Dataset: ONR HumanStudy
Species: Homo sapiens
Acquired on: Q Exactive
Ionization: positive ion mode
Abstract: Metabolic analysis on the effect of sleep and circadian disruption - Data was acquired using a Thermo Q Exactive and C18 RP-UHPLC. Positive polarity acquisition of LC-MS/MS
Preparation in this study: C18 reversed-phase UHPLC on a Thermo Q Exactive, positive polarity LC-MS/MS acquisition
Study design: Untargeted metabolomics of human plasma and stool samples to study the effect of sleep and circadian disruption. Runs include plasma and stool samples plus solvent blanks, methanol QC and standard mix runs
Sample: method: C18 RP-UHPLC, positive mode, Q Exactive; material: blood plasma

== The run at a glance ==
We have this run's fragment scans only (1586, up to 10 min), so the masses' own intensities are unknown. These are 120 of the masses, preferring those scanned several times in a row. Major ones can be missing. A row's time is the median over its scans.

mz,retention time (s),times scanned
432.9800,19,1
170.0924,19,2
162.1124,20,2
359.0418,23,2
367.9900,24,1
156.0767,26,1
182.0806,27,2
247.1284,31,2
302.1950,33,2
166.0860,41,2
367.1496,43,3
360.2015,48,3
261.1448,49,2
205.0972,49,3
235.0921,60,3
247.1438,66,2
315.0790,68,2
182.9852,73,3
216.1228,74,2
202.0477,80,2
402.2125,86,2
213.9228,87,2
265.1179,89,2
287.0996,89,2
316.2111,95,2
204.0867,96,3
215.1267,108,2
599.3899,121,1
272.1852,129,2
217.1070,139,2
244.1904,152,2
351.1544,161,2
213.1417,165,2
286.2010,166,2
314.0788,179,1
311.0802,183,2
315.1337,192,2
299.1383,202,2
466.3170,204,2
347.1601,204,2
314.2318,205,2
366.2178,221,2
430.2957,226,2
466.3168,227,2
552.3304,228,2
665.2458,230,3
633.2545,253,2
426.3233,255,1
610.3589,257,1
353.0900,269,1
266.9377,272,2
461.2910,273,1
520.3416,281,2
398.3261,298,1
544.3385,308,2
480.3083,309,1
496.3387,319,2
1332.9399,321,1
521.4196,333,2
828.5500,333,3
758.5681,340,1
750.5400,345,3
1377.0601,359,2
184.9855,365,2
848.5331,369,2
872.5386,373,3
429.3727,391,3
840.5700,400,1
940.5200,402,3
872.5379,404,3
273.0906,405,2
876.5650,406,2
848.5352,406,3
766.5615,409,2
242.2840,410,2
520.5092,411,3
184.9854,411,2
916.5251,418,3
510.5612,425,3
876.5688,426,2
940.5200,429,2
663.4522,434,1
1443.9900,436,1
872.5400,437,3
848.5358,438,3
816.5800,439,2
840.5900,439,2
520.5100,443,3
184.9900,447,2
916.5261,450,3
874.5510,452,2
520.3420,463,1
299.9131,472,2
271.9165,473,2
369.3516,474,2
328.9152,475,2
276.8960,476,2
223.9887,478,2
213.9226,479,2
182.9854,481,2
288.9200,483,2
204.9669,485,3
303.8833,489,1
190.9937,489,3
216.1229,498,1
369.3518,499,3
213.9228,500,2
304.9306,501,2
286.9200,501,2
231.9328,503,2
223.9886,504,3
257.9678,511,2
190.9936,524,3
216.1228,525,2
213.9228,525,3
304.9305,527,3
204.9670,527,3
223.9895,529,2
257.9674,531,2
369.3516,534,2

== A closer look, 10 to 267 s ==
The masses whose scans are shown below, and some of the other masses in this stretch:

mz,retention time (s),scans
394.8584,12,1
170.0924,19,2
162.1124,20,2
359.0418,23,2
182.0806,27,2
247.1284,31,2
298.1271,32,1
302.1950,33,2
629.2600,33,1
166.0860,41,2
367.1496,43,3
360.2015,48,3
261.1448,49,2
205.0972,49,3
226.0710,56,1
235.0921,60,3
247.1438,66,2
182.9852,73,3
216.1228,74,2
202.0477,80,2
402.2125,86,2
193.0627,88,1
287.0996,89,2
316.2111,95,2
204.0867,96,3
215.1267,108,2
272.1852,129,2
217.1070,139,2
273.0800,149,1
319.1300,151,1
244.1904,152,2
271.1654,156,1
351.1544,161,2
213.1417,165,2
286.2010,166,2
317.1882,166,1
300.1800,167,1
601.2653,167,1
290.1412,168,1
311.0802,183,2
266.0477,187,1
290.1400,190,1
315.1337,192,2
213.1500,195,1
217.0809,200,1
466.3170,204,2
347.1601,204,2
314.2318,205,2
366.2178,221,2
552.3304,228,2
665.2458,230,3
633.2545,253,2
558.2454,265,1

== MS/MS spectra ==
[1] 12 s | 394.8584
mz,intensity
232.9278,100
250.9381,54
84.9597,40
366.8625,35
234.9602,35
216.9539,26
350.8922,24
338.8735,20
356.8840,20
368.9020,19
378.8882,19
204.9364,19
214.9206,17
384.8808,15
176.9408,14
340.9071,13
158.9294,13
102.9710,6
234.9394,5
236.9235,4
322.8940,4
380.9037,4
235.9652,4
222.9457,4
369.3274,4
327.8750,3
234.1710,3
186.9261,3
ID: Reads as inorganic or metal-containing ion.

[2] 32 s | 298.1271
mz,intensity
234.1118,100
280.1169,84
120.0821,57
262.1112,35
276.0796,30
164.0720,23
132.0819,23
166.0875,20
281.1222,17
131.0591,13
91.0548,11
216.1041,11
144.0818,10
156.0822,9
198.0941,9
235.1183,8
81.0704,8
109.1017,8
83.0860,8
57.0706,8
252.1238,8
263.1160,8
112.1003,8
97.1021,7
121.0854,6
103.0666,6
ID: Tentative composition C14H20NO6+. This scan alone may not settle the call.

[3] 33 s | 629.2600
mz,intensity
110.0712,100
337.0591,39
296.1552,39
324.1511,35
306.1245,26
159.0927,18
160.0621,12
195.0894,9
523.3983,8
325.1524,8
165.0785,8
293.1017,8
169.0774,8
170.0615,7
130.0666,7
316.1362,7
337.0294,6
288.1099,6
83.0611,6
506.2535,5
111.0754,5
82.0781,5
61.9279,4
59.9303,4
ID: Tentative composition C27H37N10O6S+.
Annotated peaks:
160.0621: C7H6N5+
159.0927: C10H11N2+
110.0712: C5H8N3+
83.0611: C4H7N2+

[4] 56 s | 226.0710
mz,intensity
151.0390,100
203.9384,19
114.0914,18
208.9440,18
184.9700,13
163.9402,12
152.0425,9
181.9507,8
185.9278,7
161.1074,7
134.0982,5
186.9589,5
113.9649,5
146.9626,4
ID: Tentative composition C10H12NO5+. Class: Carboxylic acids and derivatives.
Annotated peaks:
151.0390: C8H7O3+ (C2H5NO2 lost)

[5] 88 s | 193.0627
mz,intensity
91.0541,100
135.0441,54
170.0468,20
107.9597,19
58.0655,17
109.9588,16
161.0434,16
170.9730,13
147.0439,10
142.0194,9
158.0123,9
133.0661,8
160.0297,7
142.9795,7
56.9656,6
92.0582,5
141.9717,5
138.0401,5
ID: Fragments with one fitting formula: 91.0541 C7H7+, 58.0655 C3H8N+. Often a marker: 91.0541 (benzyl or tropylium); isomers are possible.

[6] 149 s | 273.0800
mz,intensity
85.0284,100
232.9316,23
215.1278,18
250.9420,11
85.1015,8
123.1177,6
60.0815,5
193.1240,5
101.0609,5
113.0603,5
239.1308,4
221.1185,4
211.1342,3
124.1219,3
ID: Fragments with one fitting formula: 123.1177 C9H15+, 85.1015 C6H13+, 85.0284 C4H5O2+, 60.0815 C3H10N+. Often a marker: 85.0284 (the acylcarnitine marker); isomers are possible.

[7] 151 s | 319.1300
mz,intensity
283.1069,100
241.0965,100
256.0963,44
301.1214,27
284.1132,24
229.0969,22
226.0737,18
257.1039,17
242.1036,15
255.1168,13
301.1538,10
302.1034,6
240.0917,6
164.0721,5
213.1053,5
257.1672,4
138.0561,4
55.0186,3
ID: Ion C16H19N2O5+, likely [M+H]+ of C16H18N2O5; structure open.
Annotated peaks:
302.1034: C16H16NO5+ (NH3 lost)
283.1069: C16H15N2O3+ (2 H2O lost)
257.1039: C15H15NO3+•
256.0963: C15H14NO3+ (CH5NO2 lost)
242.1036: C11H16NO5+ (C5H3N lost)
241.0965: C14H13N2O2+ (C2H6O3 lost)
229.0969: C13H13N2O2+ (C3H6O3 lost)
226.0737: C13H10N2O2+•
138.0561: C7H8NO2+ (C9H11NO3 lost)
Possible structures for C16H18N2O5 [M+H]+ (probability):
C=CC1=C(C)C(=O)NC1(O)C=C1NC(=O)C(CCC(=O)O)=C1C (0.19)
C=CC1=C(C)C(=O)NC1=CC1(O)NC(=O)C(CCC(=O)O)=C1C (0.08)
C=CC1=C(C)C(O)(C=C2NC(=O)C(CCC(=O)O)=C2C)NC1=O (0.06)
something else (0.67)

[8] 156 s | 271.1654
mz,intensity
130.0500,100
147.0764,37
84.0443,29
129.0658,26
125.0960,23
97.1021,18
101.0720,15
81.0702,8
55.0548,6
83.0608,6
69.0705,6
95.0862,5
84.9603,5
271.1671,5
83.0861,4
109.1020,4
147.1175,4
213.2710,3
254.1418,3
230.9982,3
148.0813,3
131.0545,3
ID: Ion C13H23N2O4+, likely [M+H]+ of C13H22N2O4; structure open.
Annotated peaks:
271.1671: C13H23N2O4+ precursor
147.0764: C5H11N2O3+ (C8H12O lost)
130.0500: C5H8NO3+ (C8H15NO lost)
129.0658: C5H9N2O2+ (C8H14O2 lost)
125.0960: C8H13O+ (C5H10N2O3 lost)
101.0720: C4H9N2O+ (C9H14O3 lost)
97.1021: C7H13+ (C6H10N2O4 lost)
95.0862: C7H11+ (C6H12N2O4 lost)
84.0443: C4H6NO+ (C9H17NO3 lost)
83.0608: C4H7N2+ (C9H16O4 lost)
81.0702: C6H9+ (C7H14N2O4 lost)
69.0705: C5H9+
55.0548: C4H7+

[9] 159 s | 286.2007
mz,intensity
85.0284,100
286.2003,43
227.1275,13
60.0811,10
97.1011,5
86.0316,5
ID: Ion formula C15H28NO4+; adduct and structure open.
Annotated peaks:
286.2003: C15H28NO4+ precursor
227.1275: C12H19O4+ (C3H9N lost)
97.1011: C7H13+ (C8H15NO4 lost)
85.0284: C4H5O2+
60.0811: C3H10N+

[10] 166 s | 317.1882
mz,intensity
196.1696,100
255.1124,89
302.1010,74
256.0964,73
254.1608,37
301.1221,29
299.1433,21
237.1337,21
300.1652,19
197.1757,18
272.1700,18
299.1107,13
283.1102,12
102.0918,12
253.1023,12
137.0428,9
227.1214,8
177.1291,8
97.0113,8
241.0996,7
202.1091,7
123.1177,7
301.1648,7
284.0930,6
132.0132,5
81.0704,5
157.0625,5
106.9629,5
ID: Fragments with one fitting formula: 123.1177 C9H15+, 102.0918 C5H12NO+, 81.0704 C6H9+.

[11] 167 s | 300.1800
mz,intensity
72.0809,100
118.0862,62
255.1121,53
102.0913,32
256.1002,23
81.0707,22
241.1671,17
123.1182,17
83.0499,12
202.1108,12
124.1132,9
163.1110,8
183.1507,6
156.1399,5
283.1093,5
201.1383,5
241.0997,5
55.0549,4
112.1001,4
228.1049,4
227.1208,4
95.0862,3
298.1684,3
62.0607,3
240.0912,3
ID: Ion formula C15H26NO5+; adduct and structure open.
Annotated peaks:
163.1110: C11H15O+ (C4H11NO4 lost)
118.0862: C5H12NO2+ (C10H14O3 lost)
102.0913: C5H12NO+ (C10H14O4 lost)
83.0499: C5H7O+
81.0707: C6H9+
72.0809: C4H10N+
55.0549: C4H7+

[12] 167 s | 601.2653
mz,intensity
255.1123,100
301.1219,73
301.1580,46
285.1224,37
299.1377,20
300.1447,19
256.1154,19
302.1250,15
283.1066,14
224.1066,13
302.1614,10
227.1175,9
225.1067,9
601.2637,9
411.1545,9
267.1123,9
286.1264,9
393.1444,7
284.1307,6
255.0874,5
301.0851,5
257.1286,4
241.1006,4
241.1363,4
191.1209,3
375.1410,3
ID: Ion C33H37N4O7+, likely [M+H]+ of C33H36N4O7; structure open. Class: Tetrapyrroles and derivatives.
Annotated peaks:
601.2637: C33H37N4O7+ precursor
411.1545: C22H23N2O6+ (C11H14N2O lost)
393.1444: C22H21N2O5+
301.1580: C22H21O+
301.1219: C21H17O2+
301.0851: C20H13O3+
300.1447: C14H22NO6+
299.1377: C17H19N2O3+
285.1224: C16H17N2O3+
283.1066: C16H15N2O3+
267.1123: C16H15N2O2+
257.1286: C15H17N2O2+
255.1123: C15H15N2O2+
241.1006: C19H13+
227.1175: C14H15N2O+
225.1067: C7H17N2O6+
224.1066: C15H14NO+

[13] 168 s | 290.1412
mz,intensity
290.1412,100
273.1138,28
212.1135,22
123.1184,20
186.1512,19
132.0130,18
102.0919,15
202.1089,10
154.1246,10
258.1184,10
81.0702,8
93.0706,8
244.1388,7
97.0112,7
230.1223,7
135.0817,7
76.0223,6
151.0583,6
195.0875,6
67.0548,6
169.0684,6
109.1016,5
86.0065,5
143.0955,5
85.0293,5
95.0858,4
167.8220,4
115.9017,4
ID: Ion formula C13H24NO4S+; adduct and structure open. This scan alone may not settle the call.

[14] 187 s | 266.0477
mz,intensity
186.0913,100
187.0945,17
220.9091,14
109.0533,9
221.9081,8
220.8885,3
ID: Ion C12H12NO4S+, likely [M+H]+ of C12H11NO4S; structure open. Class: Organic sulfuric acids and derivatives.
Annotated peaks:
186.0913: C12H12NO+ (SO3 lost)
Possible structures for C12H11NO4S [M+H]+ (probability):
O=S(=O)(O)Oc1cccc(Nc2ccccc2)c1 (in silico) (0.05)
(4-anilinophenyl) hydrogen sulfate, O=S(=O)(O)Oc1ccc(Nc2ccccc2)cc1 (in silico) (0.05)
something else (0.90)

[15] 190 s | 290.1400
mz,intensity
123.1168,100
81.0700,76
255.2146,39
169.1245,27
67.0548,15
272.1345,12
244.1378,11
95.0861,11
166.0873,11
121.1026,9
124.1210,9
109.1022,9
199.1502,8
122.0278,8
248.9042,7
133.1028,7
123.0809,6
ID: Ion C13H24NO4S+, likely [M+H]+ of C13H23NO4S; structure open.
Annotated peaks:
244.1378: C12H22NO2S+ (CH2O2 lost)
199.1502: C12H23S+ (CHNO4 lost)
166.0873: C9H12NO2+
123.1168: C9H15+ (C4H9NO4S lost)
123.0809: C8H11O+ (C5H13NO3S lost)
122.0278: C3H8NO2S+ (C10H16O2 lost)
109.1022: C8H13+ (C5H11NO4S lost)
95.0861: C7H11+ (C6H13NO4S lost)
81.0700: C6H9+
67.0548: C5H7+

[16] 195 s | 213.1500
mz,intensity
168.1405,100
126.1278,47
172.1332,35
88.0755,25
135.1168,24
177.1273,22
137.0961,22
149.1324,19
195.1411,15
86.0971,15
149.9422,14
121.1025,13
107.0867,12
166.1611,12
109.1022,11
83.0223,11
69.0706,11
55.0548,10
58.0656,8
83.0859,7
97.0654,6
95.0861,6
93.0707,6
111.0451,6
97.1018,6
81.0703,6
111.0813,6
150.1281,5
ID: Fragments with one fitting formula: 150.1281 C10H16N+, 149.1324 C11H17+, 135.1168 C10H15+, 111.0813 C7H11O+, 111.0451 C6H7O2+, 109.1022 C8H13+, 97.1018 C7H13+, 97.0654 C6H9O+, 95.0861 C7H11+, 93.0707 C7H9+, 83.0859 C6H11+, 81.0703 C6H9+, 69.0706 C5H9+, 55.0548 C4H7+.

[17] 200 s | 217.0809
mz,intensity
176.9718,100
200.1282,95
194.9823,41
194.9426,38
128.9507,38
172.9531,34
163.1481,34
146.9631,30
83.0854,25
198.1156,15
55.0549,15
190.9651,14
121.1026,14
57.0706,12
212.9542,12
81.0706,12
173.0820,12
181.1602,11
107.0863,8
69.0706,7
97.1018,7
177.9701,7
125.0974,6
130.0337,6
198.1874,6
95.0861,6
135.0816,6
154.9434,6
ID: Fragments with one fitting formula: 57.0706 C4H9+, 55.0549 C4H7+.

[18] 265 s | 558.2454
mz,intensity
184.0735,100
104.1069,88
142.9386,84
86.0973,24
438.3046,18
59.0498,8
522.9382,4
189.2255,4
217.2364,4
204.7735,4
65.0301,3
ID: Fragments with one fitting formula: 104.1069 C5H14NO+, 86.0973 C5H12N+, 59.0498 C3H7O+. Often a marker: 104.1069 (choline); isomers are possible.

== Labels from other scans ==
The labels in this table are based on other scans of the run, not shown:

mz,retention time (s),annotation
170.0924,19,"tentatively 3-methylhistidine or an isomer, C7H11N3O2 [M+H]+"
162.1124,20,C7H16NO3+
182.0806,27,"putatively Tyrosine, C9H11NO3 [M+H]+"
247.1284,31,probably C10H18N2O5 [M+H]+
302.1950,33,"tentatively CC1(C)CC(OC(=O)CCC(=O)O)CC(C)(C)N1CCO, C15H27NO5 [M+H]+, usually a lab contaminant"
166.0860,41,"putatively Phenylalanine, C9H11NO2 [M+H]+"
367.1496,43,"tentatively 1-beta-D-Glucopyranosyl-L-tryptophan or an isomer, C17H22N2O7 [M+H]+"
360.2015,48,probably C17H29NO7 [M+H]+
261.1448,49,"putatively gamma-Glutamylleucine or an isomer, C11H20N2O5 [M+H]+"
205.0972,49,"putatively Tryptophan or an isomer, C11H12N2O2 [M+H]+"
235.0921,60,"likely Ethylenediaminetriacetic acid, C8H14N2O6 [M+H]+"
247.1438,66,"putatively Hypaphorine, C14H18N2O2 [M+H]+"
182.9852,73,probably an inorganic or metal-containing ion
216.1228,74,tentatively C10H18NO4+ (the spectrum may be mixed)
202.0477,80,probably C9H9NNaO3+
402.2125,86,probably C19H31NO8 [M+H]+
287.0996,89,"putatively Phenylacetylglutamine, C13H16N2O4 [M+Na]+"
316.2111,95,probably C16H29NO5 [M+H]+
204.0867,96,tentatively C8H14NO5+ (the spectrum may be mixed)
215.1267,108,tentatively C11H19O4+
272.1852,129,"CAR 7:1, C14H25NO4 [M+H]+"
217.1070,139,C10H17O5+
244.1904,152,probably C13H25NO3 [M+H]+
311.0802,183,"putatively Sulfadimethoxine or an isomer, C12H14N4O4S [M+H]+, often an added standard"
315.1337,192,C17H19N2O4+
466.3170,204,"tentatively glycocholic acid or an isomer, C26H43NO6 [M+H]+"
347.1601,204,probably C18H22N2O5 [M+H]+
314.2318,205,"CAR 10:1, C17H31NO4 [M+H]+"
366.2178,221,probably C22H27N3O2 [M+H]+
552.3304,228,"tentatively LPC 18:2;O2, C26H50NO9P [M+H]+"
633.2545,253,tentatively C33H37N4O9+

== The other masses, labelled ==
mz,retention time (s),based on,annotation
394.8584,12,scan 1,probably an inorganic or metal-containing ion
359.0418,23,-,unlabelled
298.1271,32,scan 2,tentatively C14H20NO6+
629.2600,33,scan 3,tentatively C27H37N10O6S+
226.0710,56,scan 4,tentatively C10H12NO5+
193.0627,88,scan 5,unlabelled
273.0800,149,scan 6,unlabelled
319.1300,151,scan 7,probably C16H18N2O5 [M+H]+
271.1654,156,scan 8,probably C13H22N2O4 [M+H]+
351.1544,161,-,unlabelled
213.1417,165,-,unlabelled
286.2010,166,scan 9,C15H28NO4+
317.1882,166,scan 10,unlabelled
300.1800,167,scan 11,C15H26NO5+
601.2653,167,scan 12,probably C33H36N4O7 [M+H]+
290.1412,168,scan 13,probably C13H24NO4S+
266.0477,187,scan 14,probably C12H11NO4S [M+H]+
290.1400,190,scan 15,probably C13H23NO4S [M+H]+
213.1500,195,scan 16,unlabelled
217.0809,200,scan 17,unlabelled
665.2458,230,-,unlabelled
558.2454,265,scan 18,unlabelled